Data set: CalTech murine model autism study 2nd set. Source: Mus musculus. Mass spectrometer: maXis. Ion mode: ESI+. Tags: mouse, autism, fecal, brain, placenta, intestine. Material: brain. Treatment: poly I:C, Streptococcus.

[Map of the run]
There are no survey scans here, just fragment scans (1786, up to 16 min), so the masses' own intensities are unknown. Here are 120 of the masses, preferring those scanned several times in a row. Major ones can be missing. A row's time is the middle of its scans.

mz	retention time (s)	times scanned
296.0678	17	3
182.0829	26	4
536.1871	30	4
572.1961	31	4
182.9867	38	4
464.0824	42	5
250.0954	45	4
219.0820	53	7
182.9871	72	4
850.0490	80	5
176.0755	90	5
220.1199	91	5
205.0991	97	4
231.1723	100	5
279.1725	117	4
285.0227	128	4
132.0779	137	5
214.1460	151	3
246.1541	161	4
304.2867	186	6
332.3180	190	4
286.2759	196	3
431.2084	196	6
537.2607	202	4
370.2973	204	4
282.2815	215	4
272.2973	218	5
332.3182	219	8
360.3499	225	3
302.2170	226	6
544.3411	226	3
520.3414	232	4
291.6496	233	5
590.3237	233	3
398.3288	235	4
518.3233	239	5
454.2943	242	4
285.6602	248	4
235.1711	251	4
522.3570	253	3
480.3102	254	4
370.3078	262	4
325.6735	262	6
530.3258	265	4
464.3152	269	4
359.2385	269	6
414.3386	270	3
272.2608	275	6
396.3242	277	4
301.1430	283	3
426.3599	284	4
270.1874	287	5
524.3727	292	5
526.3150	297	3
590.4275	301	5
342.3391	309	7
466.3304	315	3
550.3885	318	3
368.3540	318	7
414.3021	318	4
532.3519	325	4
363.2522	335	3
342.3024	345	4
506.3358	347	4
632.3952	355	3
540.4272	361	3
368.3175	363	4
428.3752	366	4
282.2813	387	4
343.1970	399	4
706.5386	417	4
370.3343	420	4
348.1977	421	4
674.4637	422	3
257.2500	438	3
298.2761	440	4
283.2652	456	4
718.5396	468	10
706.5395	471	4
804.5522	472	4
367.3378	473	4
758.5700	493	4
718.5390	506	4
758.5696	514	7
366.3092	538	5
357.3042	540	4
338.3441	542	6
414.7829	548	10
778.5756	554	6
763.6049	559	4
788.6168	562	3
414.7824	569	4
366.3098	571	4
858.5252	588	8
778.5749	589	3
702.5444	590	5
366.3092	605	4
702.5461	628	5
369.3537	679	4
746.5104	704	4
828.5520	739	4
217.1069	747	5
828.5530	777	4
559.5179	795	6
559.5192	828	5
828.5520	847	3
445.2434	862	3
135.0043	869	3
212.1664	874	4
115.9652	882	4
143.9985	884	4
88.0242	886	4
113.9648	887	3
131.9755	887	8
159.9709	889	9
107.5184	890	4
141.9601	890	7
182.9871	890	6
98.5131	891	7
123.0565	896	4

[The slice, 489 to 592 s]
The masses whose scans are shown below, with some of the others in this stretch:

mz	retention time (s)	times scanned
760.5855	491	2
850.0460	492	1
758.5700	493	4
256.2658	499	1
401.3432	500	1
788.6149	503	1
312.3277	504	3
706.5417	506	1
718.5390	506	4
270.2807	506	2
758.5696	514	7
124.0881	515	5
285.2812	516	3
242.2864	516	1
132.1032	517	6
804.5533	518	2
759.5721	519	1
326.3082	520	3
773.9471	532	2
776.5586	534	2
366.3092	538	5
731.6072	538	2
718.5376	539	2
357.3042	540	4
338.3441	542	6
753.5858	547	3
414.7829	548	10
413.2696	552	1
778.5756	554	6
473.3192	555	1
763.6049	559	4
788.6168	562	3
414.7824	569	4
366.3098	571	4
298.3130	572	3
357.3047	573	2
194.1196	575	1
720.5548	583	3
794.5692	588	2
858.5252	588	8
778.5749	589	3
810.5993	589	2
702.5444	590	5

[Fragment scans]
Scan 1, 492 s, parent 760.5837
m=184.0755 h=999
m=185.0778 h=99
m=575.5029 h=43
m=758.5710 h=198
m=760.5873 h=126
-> Level 3: PC 34:1 | C42H82NO8P | [M+H]+.
Peak formulas, by exact mass:
m/z 575.5029 C37H67O4+
m/z 760.5873 C42H83NO8P+ (precursor)

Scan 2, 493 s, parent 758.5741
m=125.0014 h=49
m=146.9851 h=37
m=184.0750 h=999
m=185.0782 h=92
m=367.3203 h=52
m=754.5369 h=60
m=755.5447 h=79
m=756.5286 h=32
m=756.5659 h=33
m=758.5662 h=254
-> Ion C42H81NO8P+, likely [M+H]+ of C42H80NO8P; structure open.
Peak formulas, by exact mass:
m/z 125.0014 C2H6O4P+
m/z 367.3203 C23H43O3+
m/z 758.5662 C42H81NO8P+ (precursor)

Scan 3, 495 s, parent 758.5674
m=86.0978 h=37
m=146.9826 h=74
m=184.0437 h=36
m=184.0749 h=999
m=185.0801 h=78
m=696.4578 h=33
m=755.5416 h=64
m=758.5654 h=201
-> A weak lead: PC 34:2, C42H80NO8P, [M+H]+.

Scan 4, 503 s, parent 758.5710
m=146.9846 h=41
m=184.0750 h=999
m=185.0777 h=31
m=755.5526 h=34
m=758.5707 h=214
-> A weak lead: PC 34:2, C42H80NO8P, [M+H]+.
Peak formulas, by exact mass:
m/z 146.9846 C4H4O4P+
m/z 758.5707 C42H81NO8P+ (precursor)

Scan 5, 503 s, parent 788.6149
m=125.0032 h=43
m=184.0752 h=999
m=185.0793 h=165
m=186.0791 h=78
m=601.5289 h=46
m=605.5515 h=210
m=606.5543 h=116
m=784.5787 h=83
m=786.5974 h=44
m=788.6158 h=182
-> PC 36:1, C44H86NO8P, [M+H]+; phosphatidylcholine by its class-specific fragments.

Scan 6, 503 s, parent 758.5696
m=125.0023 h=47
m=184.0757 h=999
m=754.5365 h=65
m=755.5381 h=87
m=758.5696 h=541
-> A weak lead: PC 34:2, C42H80NO8P, [M+H]+.

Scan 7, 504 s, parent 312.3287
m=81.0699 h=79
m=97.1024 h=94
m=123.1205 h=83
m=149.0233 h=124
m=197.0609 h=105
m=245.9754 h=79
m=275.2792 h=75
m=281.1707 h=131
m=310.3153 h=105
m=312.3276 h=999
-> Ion formula probably C20H42NO+. A better scan would help confirm this.

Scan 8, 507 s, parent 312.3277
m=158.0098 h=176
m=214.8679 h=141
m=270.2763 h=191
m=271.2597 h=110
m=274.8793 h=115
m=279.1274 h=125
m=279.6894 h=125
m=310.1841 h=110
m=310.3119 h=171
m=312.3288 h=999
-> Ion formula probably C20H42NO+. A better scan would help confirm this.

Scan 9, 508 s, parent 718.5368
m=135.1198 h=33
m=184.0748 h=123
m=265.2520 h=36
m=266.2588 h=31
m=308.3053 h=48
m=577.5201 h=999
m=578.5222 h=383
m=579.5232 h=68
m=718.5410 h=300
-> The ion is C39H77NO8P+. Class: Glycerophospholipids.
Peak formulas, by exact mass:
m/z 577.5201 C37H69O4+
m/z 718.5410 C39H77NO8P+ (precursor)

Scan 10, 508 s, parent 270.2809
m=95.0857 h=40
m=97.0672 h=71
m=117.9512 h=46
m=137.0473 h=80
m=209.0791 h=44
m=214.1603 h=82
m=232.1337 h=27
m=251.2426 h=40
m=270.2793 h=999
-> Ion formula probably C17H36NO+. A better scan would help confirm this.

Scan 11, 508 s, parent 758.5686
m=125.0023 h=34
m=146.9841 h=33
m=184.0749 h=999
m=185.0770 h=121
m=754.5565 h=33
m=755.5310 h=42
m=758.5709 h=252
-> A weak lead: PC 34:2, C42H80NO8P, [M+H]+.

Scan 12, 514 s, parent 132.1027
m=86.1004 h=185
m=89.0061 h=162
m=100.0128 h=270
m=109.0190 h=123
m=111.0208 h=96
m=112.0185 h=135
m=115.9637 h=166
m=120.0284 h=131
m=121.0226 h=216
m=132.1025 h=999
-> Ion formula probably C6H14NO2+.

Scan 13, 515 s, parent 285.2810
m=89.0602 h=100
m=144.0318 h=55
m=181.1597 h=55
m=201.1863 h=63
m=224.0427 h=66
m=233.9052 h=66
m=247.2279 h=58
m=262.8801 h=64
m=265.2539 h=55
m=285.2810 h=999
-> Ion formula probably C18H37O2+.

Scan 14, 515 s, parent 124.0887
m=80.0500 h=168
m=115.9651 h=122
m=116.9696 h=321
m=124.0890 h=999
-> Ion C6H10N3+, likely [M+H]+ of C6H9N3; structure open.

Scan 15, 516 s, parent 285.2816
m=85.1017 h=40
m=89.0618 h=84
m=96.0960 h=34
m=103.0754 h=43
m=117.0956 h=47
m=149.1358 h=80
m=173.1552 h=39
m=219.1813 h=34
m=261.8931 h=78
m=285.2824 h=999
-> Ion formula probably C18H37O2+.

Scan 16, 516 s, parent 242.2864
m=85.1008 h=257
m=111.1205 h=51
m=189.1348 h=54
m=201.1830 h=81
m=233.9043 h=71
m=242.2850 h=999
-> The ion is C16H36N+.
Peak formulas, by exact mass:
m/z 85.1008 C6H13+
m/z 242.2850 C16H36N+ (precursor)

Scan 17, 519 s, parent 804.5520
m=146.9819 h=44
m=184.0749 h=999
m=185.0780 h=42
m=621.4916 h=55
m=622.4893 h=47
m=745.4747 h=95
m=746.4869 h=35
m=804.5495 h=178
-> Lipid PC 38:7 (C46H78NO8P, [M+H]+); chains and positions are not fixed.

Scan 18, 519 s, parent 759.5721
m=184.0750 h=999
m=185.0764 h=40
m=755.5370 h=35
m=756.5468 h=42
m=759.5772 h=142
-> Likely the lipid PC 34:2 (C42H80NO8P, [M+H]+). The selected precursor is its M+1 isotope peak.

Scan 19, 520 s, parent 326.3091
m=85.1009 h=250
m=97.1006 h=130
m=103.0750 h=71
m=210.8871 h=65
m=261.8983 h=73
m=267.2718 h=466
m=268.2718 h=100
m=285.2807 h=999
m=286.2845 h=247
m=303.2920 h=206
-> Ion formula probably C20H40NO2+.
Peak formulas, by exact mass:
m/z 85.1009 C6H13+
m/z 97.1006 C7H13+
m/z 103.0750 C5H11O2+
m/z 267.2718 C18H35O+
m/z 285.2807 C18H37O2+

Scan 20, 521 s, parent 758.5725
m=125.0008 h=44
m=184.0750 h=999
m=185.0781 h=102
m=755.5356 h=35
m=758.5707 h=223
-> A weak lead: PC 34:2, C42H80NO8P, [M+H]+.
Peak formulas, by exact mass:
m/z 125.0008 C2H6O4P+
m/z 758.5707 C42H81NO8P+ (precursor)

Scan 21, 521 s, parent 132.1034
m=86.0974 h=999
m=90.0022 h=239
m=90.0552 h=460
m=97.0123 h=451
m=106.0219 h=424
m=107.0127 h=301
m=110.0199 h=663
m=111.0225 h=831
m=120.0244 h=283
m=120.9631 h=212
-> Ion C6H14NO2+, likely [M+H]+ of C6H13NO2; structure open. Much of the strong signal is not assigned to this ion.

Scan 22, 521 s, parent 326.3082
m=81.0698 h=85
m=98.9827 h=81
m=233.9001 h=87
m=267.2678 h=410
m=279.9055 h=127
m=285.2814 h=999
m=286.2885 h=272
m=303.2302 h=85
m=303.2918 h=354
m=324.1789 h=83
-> Ion formula probably C20H40NO2+.
Peak formulas, by exact mass:
m/z 81.0698 C6H9+
m/z 267.2678 C18H35O+
m/z 285.2814 C18H37O2+

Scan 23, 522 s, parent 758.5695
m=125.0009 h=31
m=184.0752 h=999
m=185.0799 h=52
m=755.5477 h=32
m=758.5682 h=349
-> A weak lead: PC 34:2, C42H80NO8P, [M+H]+.

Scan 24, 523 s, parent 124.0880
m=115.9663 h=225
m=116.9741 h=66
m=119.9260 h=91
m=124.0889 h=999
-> Ion formula probably C6H10N3+. A better scan would help confirm this.

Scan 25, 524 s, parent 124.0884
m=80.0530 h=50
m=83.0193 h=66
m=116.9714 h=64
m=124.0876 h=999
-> Ion formula probably C6H10N3+. A better scan would help confirm this.

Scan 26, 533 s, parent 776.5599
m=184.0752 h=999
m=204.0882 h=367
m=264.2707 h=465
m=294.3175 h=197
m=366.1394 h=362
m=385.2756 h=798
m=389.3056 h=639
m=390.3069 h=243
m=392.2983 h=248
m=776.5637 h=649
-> Ion formula probably C45H79NO7P+. Class: Glycerophospholipids.
Peak formulas, by exact mass:
m/z 264.2707 C18H34N+
m/z 294.3175 C20H40N+
m/z 389.3056 C25H41O3+
m/z 776.5637 C45H79NO7P+ (precursor)

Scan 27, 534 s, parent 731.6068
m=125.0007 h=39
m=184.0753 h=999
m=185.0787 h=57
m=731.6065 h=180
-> Fragments are those of a sphingomyelin. Mass fits SM 36:1;O2, C41H83N2O6P, as [M+H]+.

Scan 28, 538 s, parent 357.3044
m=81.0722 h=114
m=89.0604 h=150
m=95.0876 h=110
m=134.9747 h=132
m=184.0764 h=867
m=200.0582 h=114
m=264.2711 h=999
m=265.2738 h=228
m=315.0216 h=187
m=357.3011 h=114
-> Small ions: 95.0876 C7H11+, 89.0604 C4H9O2+, 81.0722 C6H9+. Commonly read as 89.0604 (polyethylene glycol unit), though other structures fit.

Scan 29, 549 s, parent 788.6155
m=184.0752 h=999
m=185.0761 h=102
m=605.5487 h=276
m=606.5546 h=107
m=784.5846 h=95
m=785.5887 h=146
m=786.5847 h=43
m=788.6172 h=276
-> Lipid: PC 36:1 (C44H86NO8P, [M+H]+).

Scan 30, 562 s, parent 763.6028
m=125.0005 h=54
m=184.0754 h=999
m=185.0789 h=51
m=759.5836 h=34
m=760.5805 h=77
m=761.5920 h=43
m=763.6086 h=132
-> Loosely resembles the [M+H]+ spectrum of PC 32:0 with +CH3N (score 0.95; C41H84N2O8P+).

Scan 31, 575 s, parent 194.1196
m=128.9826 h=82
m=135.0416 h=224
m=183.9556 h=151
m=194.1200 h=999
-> Ion formula probably C11H16NO2+. A better scan would help confirm this.

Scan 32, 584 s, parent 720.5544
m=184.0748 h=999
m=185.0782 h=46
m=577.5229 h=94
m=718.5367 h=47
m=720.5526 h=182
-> PC 31:0, C39H78NO8P, [M+H]+; phosphatidylcholine by its class-specific fragments.
Peak formulas, by exact mass:
m/z 577.5229 C37H69O4+
m/z 720.5526 C39H79NO8P+ (precursor)

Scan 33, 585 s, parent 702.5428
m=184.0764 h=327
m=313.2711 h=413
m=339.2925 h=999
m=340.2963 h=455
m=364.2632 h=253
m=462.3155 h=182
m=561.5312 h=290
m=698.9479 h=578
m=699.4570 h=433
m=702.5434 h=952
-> The ion is C39H77NO7P+. Class: Glycerophospholipids.
Peak formulas, by exact mass:
m/z 339.2925 C21H39O3+
m/z 561.5312 C37H69O3+
m/z 702.5434 C39H77NO7P+ (precursor)

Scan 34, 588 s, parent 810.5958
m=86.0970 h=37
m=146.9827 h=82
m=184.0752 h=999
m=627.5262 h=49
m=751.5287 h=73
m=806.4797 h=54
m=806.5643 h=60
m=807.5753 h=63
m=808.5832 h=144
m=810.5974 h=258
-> Likely the lipid PC 38:4 (C46H84NO8P, [M+H]+).
Peak formulas, by exact mass:
m/z 751.5287 C43H76O8P+
m/z 810.5974 C46H85NO8P+ (precursor)

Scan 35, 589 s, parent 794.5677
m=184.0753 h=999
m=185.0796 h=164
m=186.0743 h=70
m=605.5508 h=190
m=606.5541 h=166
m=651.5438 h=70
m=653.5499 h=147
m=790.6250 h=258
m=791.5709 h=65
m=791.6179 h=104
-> The ion is C45H81NO8P+.

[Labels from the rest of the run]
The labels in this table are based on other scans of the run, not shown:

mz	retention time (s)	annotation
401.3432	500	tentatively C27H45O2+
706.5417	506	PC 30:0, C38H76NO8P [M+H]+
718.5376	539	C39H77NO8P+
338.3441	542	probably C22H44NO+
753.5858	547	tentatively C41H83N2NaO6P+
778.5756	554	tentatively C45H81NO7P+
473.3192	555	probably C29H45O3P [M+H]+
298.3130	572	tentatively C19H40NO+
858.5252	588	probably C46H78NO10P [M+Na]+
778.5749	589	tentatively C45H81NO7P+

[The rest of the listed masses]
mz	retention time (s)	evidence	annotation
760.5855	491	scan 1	PC 34:1, C42H82NO8P [M+H]+
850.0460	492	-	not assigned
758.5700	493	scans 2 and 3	tentatively PC 34:2, C42H80NO8P [M+H]+
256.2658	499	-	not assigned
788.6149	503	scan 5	PC 36:1, C44H86NO8P [M+H]+
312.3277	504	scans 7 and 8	tentatively C20H42NO+
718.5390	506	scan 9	C39H77NO8P+
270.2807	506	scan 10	tentatively C17H36NO+
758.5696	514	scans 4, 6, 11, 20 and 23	tentatively PC 34:2, C42H80NO8P [M+H]+
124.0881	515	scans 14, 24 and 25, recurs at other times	probably C6H9N3 [M+H]+ (perhaps background, or a peak's tail)
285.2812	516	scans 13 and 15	tentatively C18H37O2+
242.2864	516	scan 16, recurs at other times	C16H36N+ (perhaps background, or a peak's tail)
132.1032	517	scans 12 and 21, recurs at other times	probably C6H13NO2 [M+H]+ (the spectrum may be mixed) (perhaps background, or a peak's tail)
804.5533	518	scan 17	PC 38:7, C46H78NO8P [M+H]+
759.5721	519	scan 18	perhaps an isotope peak of C42H81NO8P+
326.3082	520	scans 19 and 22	tentatively C20H40NO2+
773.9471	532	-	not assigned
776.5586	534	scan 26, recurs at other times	tentatively C45H79NO7P+ (perhaps background, or a peak's tail)
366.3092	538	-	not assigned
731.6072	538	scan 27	SM 36:1;O2, C41H83N2O6P [M+H]+
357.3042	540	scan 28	not assigned
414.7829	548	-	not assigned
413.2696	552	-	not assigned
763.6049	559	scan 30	not assigned
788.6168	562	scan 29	PC 36:1, C44H86NO8P [M+H]+
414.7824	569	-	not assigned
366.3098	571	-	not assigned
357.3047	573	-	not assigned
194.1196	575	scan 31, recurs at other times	tentatively C11H16NO2+ (perhaps background, or a peak's tail)
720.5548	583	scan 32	PC 31:0, C39H78NO8P [M+H]+
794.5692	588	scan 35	C45H81NO8P+
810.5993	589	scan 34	likely PC 38:4, C46H84NO8P [M+H]+
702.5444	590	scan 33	C39H77NO7P+